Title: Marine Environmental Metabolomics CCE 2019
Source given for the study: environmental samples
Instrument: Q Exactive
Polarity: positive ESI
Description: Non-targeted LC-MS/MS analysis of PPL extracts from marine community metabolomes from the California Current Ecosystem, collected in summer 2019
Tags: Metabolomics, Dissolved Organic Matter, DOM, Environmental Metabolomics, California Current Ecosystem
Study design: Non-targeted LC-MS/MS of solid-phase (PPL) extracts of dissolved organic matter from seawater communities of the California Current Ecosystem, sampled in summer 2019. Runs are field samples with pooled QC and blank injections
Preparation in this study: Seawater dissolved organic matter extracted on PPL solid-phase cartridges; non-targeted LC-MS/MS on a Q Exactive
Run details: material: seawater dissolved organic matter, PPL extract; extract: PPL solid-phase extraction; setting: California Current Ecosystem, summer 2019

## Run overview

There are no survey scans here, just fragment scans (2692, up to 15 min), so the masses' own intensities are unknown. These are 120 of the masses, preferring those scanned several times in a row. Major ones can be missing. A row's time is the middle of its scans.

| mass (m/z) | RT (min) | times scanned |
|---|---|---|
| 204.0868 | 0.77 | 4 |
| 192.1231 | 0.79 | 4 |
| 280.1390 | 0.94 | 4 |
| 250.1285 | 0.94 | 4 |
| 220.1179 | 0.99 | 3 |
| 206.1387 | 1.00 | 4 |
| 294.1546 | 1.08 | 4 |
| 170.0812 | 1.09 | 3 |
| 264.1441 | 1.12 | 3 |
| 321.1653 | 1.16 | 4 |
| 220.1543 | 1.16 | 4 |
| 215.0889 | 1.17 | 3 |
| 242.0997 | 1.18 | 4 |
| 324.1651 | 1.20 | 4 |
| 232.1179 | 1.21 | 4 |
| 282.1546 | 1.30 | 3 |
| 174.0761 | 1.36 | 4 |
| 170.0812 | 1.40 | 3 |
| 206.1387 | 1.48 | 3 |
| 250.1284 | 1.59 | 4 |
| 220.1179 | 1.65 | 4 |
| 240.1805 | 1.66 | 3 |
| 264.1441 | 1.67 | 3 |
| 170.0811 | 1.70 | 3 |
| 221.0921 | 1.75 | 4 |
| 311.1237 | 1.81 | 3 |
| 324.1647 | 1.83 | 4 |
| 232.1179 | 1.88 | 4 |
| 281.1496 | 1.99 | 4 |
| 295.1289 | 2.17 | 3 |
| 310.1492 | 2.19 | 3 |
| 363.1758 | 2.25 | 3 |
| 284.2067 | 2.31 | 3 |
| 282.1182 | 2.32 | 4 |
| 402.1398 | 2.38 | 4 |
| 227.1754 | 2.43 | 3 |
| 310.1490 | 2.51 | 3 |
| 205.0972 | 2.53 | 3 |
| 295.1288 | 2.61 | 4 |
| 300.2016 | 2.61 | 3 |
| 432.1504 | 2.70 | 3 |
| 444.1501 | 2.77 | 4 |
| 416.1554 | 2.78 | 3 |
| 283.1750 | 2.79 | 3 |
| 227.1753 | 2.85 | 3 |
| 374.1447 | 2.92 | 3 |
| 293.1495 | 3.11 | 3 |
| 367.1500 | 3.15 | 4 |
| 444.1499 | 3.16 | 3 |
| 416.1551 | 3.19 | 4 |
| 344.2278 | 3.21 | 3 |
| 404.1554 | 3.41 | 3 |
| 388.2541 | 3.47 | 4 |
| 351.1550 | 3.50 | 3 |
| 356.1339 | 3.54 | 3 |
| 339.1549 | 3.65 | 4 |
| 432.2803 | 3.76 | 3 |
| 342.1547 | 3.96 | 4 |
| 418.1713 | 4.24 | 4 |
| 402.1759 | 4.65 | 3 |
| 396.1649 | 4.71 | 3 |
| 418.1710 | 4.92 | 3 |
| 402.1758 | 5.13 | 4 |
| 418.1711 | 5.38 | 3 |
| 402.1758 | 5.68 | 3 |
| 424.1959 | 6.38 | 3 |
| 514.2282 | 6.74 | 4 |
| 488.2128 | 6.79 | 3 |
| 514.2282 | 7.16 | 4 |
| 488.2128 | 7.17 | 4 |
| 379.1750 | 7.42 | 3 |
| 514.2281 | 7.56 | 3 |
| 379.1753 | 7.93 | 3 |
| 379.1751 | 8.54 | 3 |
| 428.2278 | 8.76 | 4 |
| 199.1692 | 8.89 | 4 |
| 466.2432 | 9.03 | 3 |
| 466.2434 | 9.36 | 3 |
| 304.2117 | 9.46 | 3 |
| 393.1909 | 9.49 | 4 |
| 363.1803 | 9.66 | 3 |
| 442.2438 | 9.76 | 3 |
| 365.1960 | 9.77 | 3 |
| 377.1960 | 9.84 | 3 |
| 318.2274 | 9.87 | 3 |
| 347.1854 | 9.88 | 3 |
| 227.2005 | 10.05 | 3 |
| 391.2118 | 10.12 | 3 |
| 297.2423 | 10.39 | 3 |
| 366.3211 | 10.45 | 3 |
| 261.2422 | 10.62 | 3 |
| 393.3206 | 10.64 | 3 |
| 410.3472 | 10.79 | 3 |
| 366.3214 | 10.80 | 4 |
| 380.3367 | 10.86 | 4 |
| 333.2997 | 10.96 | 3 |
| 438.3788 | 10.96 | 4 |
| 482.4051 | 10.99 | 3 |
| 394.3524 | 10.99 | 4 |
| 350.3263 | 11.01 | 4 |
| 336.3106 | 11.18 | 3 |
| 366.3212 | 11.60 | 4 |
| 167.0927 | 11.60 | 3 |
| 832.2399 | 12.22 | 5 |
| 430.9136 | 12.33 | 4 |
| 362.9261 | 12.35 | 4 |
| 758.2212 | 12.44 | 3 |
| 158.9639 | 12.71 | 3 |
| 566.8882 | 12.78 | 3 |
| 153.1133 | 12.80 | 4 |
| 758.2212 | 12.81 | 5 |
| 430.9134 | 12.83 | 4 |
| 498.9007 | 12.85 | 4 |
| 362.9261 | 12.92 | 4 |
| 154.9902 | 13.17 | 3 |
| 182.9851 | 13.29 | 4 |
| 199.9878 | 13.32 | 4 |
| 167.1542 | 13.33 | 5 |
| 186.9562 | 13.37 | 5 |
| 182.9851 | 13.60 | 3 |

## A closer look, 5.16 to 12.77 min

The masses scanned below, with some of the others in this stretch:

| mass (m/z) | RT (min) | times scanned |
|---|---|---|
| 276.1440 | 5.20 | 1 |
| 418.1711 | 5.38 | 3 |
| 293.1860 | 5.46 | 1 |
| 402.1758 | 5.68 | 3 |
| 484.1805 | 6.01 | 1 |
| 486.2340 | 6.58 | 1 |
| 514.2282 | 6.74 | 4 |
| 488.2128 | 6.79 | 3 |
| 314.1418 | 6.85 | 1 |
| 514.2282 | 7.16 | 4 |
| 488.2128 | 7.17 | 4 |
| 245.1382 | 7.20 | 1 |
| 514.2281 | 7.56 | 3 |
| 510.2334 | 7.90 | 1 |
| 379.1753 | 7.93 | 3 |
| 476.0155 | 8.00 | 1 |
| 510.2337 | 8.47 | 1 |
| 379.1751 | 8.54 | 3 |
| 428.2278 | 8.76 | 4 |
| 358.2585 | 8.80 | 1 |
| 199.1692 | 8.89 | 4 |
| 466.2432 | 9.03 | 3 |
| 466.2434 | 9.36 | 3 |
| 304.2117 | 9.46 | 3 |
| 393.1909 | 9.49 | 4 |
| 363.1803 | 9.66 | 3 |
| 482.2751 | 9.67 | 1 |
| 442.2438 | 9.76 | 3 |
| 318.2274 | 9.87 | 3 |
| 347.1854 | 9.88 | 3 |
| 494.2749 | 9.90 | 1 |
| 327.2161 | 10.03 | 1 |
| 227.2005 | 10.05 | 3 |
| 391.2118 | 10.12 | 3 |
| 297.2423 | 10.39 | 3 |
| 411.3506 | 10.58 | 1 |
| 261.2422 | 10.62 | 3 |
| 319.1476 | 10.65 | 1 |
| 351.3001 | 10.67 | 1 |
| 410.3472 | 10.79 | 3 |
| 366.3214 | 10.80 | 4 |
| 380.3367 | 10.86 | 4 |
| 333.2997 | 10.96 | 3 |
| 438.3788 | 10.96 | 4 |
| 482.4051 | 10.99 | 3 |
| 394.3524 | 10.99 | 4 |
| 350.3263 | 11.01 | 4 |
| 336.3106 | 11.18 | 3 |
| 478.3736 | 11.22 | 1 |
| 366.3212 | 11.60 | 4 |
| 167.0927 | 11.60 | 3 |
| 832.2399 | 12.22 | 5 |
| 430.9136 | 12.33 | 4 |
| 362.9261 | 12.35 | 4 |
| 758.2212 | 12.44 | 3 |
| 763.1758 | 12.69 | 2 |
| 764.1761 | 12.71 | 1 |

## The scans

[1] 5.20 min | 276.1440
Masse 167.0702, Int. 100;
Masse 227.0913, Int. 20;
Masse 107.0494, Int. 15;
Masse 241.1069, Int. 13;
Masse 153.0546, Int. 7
C12H22NO6+; most likely C12H18O6 as [M+NH4]+. No structure assigned.
Annotated peaks:
241.1069 = C12H17O5+
227.0913 = C11H15O5+
167.0702 = C9H11O3+
107.0494 = C7H7O+

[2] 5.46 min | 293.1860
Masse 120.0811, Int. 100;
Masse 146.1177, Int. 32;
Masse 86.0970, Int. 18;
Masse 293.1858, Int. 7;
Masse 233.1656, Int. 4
Tentatively COC(=O)C(CC(C)C)NC(=O)C(N)Cc1ccccc1 or a related isomer (C16H24N2O3, [M+H]+). Likely class: Carboxylic acids and derivatives.
Structure candidates for C16H24N2O3 [M+H]+, most likely first:
COC(=O)C(CC(C)C)NC(=O)C(N)Cc1ccccc1 36%
something else 64%
Annotated peaks:
293.1858 = C16H25N2O3+ (precursor)
146.1177 = C7H16NO2+
120.0811 = C8H10N+
86.0970 = C5H12N+

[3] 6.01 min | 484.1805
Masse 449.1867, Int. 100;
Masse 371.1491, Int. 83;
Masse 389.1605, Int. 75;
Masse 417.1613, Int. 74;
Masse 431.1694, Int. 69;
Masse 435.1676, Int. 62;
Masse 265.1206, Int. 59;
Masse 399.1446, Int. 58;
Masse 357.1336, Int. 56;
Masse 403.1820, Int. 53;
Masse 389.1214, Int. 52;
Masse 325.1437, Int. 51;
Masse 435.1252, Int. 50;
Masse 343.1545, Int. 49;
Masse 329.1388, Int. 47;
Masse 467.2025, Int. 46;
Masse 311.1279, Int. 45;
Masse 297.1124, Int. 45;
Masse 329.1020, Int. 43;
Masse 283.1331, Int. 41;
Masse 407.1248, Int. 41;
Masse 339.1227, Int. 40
Tentative composition C22H30NO11+.

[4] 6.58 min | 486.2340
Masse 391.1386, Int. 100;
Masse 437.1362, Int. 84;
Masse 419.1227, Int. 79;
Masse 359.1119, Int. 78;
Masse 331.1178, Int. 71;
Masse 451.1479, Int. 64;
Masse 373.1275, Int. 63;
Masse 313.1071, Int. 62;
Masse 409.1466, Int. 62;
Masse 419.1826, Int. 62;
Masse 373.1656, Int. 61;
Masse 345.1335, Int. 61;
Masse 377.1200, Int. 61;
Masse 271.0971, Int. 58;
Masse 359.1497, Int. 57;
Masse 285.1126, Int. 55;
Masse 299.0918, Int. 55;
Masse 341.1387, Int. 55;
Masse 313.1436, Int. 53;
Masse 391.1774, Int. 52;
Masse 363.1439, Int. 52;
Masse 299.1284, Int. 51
C23H36NO10+; most likely C23H32O10 as [M+NH4]+. No structure assigned. Much of the strong signal is not assigned to this ion.

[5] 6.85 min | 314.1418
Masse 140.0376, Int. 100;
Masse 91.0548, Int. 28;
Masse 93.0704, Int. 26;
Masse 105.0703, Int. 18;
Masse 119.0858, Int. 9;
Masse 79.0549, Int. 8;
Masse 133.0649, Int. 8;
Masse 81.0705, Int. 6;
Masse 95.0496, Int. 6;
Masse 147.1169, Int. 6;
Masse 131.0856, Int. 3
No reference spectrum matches. Formula candidates: C15H24NO4S+ 0.81. The first would be C15H23NO4S as [M+H]+. If C15H24NO4S+: fragments: 147.1169 C11H15+, 140.0376 C3H10NO3S+, 133.0649 C9H9O+, 119.0858 C9H11+, 105.0703 C8H9+, 95.0496 C6H7O+, 93.0704 C7H9+, 91.0548 C7H7+, 81.0705 C6H9+, 79.0549 C6H7+.

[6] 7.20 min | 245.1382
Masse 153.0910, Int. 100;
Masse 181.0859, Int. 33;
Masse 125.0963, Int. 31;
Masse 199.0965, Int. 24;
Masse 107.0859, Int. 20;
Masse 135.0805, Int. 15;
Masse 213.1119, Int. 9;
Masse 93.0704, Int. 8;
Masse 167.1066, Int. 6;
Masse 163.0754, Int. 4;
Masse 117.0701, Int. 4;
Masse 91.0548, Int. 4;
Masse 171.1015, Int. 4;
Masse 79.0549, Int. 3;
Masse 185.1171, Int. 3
Tentatively dimethyl 4-oxodecanedioate, COC(=O)CCCCCC(=O)CCC(=O)OC or a related isomer (C12H20O5, [M+H]+).
Structure candidates for C12H20O5 [M+H]+, most likely first:
dimethyl 4-oxodecanedioate, COC(=O)CCCCCC(=O)CCC(=O)OC 38%
dimethyl 5-oxodecanedioate, COC(=O)CCCCC(=O)CCCC(=O)OC 4%
dimethyl 2-(3-oxobutyl)hexanedioate, COC(=O)CCCC(CCC(C)=O)C(=O)OC 3%
something else 55%
Annotated peaks:
213.1119 = C11H17O4+
199.0965 = C10H15O4+
181.0859 = C10H13O3+
167.1066 = C10H15O2+
153.0910 = C9H13O2+
135.0805 = C9H11O+
125.0963 = C8H13O+
107.0859 = C8H11+
93.0704 = C7H9+

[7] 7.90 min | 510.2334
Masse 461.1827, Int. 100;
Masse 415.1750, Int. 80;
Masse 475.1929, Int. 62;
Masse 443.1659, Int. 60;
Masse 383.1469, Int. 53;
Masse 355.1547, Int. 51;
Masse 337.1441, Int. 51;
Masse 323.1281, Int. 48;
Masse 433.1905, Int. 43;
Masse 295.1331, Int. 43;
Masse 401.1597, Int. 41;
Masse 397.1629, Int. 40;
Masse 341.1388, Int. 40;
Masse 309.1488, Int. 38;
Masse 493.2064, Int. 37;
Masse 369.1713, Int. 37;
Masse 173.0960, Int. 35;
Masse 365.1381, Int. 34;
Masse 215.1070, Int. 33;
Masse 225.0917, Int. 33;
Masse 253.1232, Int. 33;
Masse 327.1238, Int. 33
C25H36NO10+; most likely C25H32O10 as [M+NH4]+. No structure assigned.
Annotated peaks:
493.2064 = C25H33O10+
461.1827 = C24H29O9+
415.1750 = C23H27O7+
401.1597 = C22H25O7+
369.1713 = C22H25O5+
365.1381 = C22H21O5+
253.1232 = C17H17O2+
225.0917 = C15H13O2+
215.1070 = C14H15O2+
173.0960 = C12H13O+

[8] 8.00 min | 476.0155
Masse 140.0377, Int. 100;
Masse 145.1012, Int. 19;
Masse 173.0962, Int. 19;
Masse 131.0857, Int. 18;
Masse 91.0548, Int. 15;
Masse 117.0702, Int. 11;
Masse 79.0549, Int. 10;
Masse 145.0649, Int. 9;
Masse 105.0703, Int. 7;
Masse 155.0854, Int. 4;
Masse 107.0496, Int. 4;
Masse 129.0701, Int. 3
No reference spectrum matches. No confident formula. By mass alone: 145.1012 C11H13+, 131.0857 C10H11+, 117.0702 C9H9+, 105.0703 C8H9+, 91.0548 C7H7+, 79.0549 C6H7+. Possible markers: 91.0548 (benzyl or tropylium).

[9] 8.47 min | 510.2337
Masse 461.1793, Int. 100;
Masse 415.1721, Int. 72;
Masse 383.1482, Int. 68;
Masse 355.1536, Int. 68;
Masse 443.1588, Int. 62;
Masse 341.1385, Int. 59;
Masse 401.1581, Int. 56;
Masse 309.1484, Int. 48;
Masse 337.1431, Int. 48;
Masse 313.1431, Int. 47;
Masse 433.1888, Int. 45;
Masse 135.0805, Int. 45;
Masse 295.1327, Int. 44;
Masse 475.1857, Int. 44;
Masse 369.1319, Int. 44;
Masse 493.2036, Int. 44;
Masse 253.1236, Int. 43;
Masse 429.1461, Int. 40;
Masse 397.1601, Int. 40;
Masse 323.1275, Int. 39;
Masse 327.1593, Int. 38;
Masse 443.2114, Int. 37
Ion formula C25H36NO10+; adduct and structure open.

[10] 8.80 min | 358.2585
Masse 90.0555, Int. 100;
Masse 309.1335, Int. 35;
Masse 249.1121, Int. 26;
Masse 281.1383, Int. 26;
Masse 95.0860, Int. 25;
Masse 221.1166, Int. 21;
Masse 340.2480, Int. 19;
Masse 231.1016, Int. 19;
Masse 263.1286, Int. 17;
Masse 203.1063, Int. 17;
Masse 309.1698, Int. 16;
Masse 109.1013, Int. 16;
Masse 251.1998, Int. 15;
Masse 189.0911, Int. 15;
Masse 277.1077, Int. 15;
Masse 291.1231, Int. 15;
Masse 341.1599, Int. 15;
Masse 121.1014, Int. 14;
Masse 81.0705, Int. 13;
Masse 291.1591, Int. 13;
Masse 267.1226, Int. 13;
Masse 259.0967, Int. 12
Ion formula C19H36NO5+; adduct and structure open. Much of the strong signal is not assigned to this ion.

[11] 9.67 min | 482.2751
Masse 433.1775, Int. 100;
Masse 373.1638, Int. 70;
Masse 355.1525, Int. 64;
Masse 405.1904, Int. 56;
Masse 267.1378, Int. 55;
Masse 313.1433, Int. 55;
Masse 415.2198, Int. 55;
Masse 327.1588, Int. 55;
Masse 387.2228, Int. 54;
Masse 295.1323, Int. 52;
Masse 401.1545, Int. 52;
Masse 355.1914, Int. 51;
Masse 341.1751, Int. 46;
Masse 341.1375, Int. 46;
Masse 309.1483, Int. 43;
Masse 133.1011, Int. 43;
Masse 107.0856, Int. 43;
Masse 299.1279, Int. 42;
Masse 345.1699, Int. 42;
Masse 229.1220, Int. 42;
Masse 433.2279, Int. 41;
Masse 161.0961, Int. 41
Tentative composition C25H40NO8+. This scan alone may not settle the call. Much of the strong signal is not assigned to this ion.

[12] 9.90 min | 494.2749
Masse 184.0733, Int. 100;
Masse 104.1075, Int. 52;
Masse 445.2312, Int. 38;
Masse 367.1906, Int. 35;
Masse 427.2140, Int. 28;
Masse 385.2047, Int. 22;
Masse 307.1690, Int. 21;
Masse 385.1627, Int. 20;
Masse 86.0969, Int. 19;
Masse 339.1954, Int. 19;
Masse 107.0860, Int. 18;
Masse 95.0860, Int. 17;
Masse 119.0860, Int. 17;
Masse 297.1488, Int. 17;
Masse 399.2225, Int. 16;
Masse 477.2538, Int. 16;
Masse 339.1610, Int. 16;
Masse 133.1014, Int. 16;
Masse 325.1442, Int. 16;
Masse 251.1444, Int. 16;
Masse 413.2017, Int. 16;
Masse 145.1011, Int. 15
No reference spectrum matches. No confident formula. By mass alone: 145.1011 C11H13+, 133.1014 C10H13+, 119.0860 C9H11+, 107.0860 C8H11+, 104.1075 C5H14NO+, 95.0860 C7H11+, 86.0969 C5H12N+. Possible markers: 104.1075 (choline).

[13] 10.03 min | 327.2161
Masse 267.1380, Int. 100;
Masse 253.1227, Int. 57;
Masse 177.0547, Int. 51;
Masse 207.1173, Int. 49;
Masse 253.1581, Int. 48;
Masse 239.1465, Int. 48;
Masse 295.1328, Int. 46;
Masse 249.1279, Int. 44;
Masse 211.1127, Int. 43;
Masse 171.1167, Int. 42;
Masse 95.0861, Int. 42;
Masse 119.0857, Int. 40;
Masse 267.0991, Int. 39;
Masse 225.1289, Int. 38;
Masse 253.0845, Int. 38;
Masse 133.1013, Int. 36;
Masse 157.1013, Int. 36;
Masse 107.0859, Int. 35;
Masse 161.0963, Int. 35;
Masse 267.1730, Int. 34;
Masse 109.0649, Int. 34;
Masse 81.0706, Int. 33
Tentative composition C18H31O5+.
Structure candidates for C18H30O5 [M+H]+, most likely first:
CCC=C(C)C=CCCCC1(OC)CC(C)C(CC(=O)O)OO1 10%
something else 90%
Annotated peaks:
225.1289 = C16H17O+
211.1127 = C15H15O+
177.0547 = C10H9O3+
171.1167 = C13H15+
161.0963 = C11H13O+
157.1013 = C12H13+
133.1013 = C10H13+
119.0857 = C9H11+
109.0649 = C7H9O+
107.0859 = C8H11+
95.0861 = C7H11+
81.0706 = C6H9+

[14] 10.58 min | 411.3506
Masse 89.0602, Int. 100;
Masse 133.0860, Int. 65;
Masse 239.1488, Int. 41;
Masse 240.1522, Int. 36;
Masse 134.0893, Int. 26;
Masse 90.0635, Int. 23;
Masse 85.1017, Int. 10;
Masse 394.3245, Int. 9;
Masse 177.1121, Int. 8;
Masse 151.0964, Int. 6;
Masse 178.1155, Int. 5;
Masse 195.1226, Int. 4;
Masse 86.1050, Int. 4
Tentatively 2-[2-[2-[2-(2-undecoxyethoxy)ethoxy]ethoxy]ethoxy]ethanol, CCCCCCCCCCCOCCOCCOCCOCCOCCO or a related isomer (C21H44O6, [M+NH4]+). What was isolated is the M+1 isotope of that ion.

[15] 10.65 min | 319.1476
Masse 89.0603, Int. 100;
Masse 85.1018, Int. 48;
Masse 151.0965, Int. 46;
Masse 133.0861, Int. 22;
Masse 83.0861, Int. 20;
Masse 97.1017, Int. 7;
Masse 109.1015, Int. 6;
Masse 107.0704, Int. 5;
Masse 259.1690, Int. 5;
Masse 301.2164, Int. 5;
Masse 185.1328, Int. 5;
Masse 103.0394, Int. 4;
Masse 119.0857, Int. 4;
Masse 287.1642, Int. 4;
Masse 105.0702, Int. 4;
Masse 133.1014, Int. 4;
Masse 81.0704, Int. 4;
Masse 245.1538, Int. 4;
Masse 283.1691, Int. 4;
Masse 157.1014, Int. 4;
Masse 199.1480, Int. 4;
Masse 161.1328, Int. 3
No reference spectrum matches. No confident formula. By mass alone: 133.0861 C6H13O3+, 109.1015 C8H13+, 107.0704 C4H11O3+, 97.1017 C7H13+, 89.0603 C4H9O2+, 85.1018 C6H13+, 83.0861 C6H11+. Possible markers: 133.0861 (polyethylene glycol unit), 89.0603 (polyethylene glycol unit).

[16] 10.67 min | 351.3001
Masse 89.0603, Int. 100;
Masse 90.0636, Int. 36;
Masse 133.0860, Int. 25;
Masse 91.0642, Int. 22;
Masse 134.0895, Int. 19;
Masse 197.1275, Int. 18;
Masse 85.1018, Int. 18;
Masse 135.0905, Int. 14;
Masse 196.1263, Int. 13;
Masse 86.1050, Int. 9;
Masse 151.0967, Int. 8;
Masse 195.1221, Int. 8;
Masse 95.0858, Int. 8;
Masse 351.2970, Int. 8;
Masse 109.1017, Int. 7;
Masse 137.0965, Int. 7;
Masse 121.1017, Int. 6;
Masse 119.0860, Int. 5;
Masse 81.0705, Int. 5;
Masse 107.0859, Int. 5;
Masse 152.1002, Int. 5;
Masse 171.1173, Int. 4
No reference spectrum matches. No confident formula. By mass alone: 137.0965 C9H13O+, 133.0860 C6H13O3+, 121.1017 C9H13+, 119.0860 C9H11+, 109.1017 C8H13+, 95.0858 C7H11+, 89.0603 C4H9O2+, 85.1018 C6H13+, 81.0705 C6H9+. Possible markers: 133.0860 (polyethylene glycol unit), 89.0603 (polyethylene glycol unit).

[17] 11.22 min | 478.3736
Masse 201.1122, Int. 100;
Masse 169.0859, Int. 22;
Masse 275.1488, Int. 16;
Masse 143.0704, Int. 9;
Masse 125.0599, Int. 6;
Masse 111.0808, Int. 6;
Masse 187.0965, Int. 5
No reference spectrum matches. Formula candidates: C25H52NO7+ 0.83. The first would be C25H48O7 as [M+NH4]+. If C25H52NO7+: fragments: 201.1122 C10H17O4+, 187.0965 C9H15O4+, 169.0859 C9H13O3+, 143.0704 C7H11O3+, 125.0599 C7H9O2+, 111.0808 C7H11O+.

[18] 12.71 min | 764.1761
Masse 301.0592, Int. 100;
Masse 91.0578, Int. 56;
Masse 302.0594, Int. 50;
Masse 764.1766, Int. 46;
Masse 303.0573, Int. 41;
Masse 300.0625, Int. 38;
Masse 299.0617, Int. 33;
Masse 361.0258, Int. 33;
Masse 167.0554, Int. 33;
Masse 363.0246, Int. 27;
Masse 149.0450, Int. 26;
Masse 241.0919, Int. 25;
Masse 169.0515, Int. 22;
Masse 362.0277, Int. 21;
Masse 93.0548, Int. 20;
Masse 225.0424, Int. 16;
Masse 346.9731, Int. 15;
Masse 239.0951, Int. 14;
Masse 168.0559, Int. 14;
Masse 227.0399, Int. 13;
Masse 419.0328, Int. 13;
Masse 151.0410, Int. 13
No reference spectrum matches. No confident formula. By mass alone: 169.0515 C9H5N4+, 149.0450 C5H9O5+, 93.0548 C3H9O3+.

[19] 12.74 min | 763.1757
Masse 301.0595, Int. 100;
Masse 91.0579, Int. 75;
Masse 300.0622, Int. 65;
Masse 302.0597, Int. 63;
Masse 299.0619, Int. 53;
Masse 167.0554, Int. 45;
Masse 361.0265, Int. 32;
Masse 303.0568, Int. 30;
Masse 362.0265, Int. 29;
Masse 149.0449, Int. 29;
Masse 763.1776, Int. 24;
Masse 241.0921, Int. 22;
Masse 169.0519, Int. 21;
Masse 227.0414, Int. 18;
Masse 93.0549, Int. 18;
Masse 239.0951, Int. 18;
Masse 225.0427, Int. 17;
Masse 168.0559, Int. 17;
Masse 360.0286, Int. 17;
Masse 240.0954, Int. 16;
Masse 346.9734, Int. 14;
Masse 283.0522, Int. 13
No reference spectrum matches. No confident formula. By mass alone: 149.0449 C5H9O5+, 93.0549 C3H9O3+.

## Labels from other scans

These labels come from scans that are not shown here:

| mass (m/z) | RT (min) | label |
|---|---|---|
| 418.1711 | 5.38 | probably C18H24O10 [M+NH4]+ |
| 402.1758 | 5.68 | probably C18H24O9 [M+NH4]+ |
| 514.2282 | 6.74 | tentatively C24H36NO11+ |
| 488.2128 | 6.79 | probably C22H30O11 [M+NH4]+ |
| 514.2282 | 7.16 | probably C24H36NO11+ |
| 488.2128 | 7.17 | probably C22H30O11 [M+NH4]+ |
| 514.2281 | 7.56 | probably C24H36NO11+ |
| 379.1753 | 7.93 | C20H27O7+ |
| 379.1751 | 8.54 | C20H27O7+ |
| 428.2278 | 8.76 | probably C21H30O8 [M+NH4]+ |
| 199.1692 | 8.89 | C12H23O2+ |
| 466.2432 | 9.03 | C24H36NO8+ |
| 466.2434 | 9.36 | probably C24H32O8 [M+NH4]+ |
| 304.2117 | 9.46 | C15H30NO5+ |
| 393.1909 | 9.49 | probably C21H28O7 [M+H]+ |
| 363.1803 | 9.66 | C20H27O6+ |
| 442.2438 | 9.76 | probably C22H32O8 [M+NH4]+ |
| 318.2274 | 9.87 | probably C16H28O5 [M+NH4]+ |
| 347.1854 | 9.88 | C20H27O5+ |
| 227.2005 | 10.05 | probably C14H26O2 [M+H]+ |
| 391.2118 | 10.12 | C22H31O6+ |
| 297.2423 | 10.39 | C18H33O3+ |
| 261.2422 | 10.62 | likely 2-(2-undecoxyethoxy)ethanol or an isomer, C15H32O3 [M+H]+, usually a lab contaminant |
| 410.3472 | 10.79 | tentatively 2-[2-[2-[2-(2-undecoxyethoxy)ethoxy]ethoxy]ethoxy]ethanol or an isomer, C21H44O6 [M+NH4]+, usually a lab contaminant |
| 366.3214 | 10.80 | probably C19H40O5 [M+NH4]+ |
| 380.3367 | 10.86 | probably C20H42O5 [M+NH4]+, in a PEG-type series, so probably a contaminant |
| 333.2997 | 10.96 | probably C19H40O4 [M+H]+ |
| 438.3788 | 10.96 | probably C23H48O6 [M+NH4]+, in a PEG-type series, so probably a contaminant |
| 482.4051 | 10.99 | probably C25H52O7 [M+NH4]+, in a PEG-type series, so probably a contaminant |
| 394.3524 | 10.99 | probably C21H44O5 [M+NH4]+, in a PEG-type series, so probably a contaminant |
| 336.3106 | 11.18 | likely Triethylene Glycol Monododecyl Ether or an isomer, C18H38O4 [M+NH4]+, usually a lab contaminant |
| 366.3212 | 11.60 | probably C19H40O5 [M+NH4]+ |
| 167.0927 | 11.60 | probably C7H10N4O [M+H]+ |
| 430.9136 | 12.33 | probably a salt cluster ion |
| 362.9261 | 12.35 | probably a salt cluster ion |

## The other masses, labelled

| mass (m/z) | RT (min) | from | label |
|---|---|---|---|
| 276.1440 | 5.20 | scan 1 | probably C12H18O6 [M+NH4]+ |
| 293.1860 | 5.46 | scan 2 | tentatively COC(=O)C(CC(C)C)NC(=O)C(N)Cc1ccccc1 or an isomer, C16H24N2O3 [M+H]+ |
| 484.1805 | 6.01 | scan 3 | tentatively C22H30NO11+ |
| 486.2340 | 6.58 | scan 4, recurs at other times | probably C23H32O10 [M+NH4]+ (the spectrum may be mixed) (perhaps background, or a peak's tail) |
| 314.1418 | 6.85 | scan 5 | unlabelled |
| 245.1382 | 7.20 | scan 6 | tentatively dimethyl 4-oxodecanedioate or an isomer, C12H20O5 [M+H]+ |
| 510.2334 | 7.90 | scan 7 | probably C25H32O10 [M+NH4]+ |
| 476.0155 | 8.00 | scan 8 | unlabelled |
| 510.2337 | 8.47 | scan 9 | probably C25H36NO10+ |
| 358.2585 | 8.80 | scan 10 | probably C19H36NO5+ (the spectrum may be mixed) |
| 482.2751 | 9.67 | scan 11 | tentatively C25H40NO8+ (the spectrum may be mixed) |
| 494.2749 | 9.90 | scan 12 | unlabelled |
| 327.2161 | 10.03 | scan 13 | tentatively C18H31O5+ |
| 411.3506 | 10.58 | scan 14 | perhaps an isotope peak of C21H48NO6+ |
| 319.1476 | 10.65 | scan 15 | unlabelled |
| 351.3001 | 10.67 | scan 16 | unlabelled |
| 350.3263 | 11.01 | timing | probably [M+NH4]+ of the molecule that gives 333.2997 (C19H40O4) |
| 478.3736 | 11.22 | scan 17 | unlabelled |
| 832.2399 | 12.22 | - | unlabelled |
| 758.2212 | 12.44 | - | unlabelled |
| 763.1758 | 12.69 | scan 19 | unlabelled |
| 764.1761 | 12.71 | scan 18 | unlabelled |

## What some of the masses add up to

- At 10.96 min, 2 masses probably come from one molecule, C19H40O4: 333.2997 [M+H]+ and 350.3263 [M+NH4]+.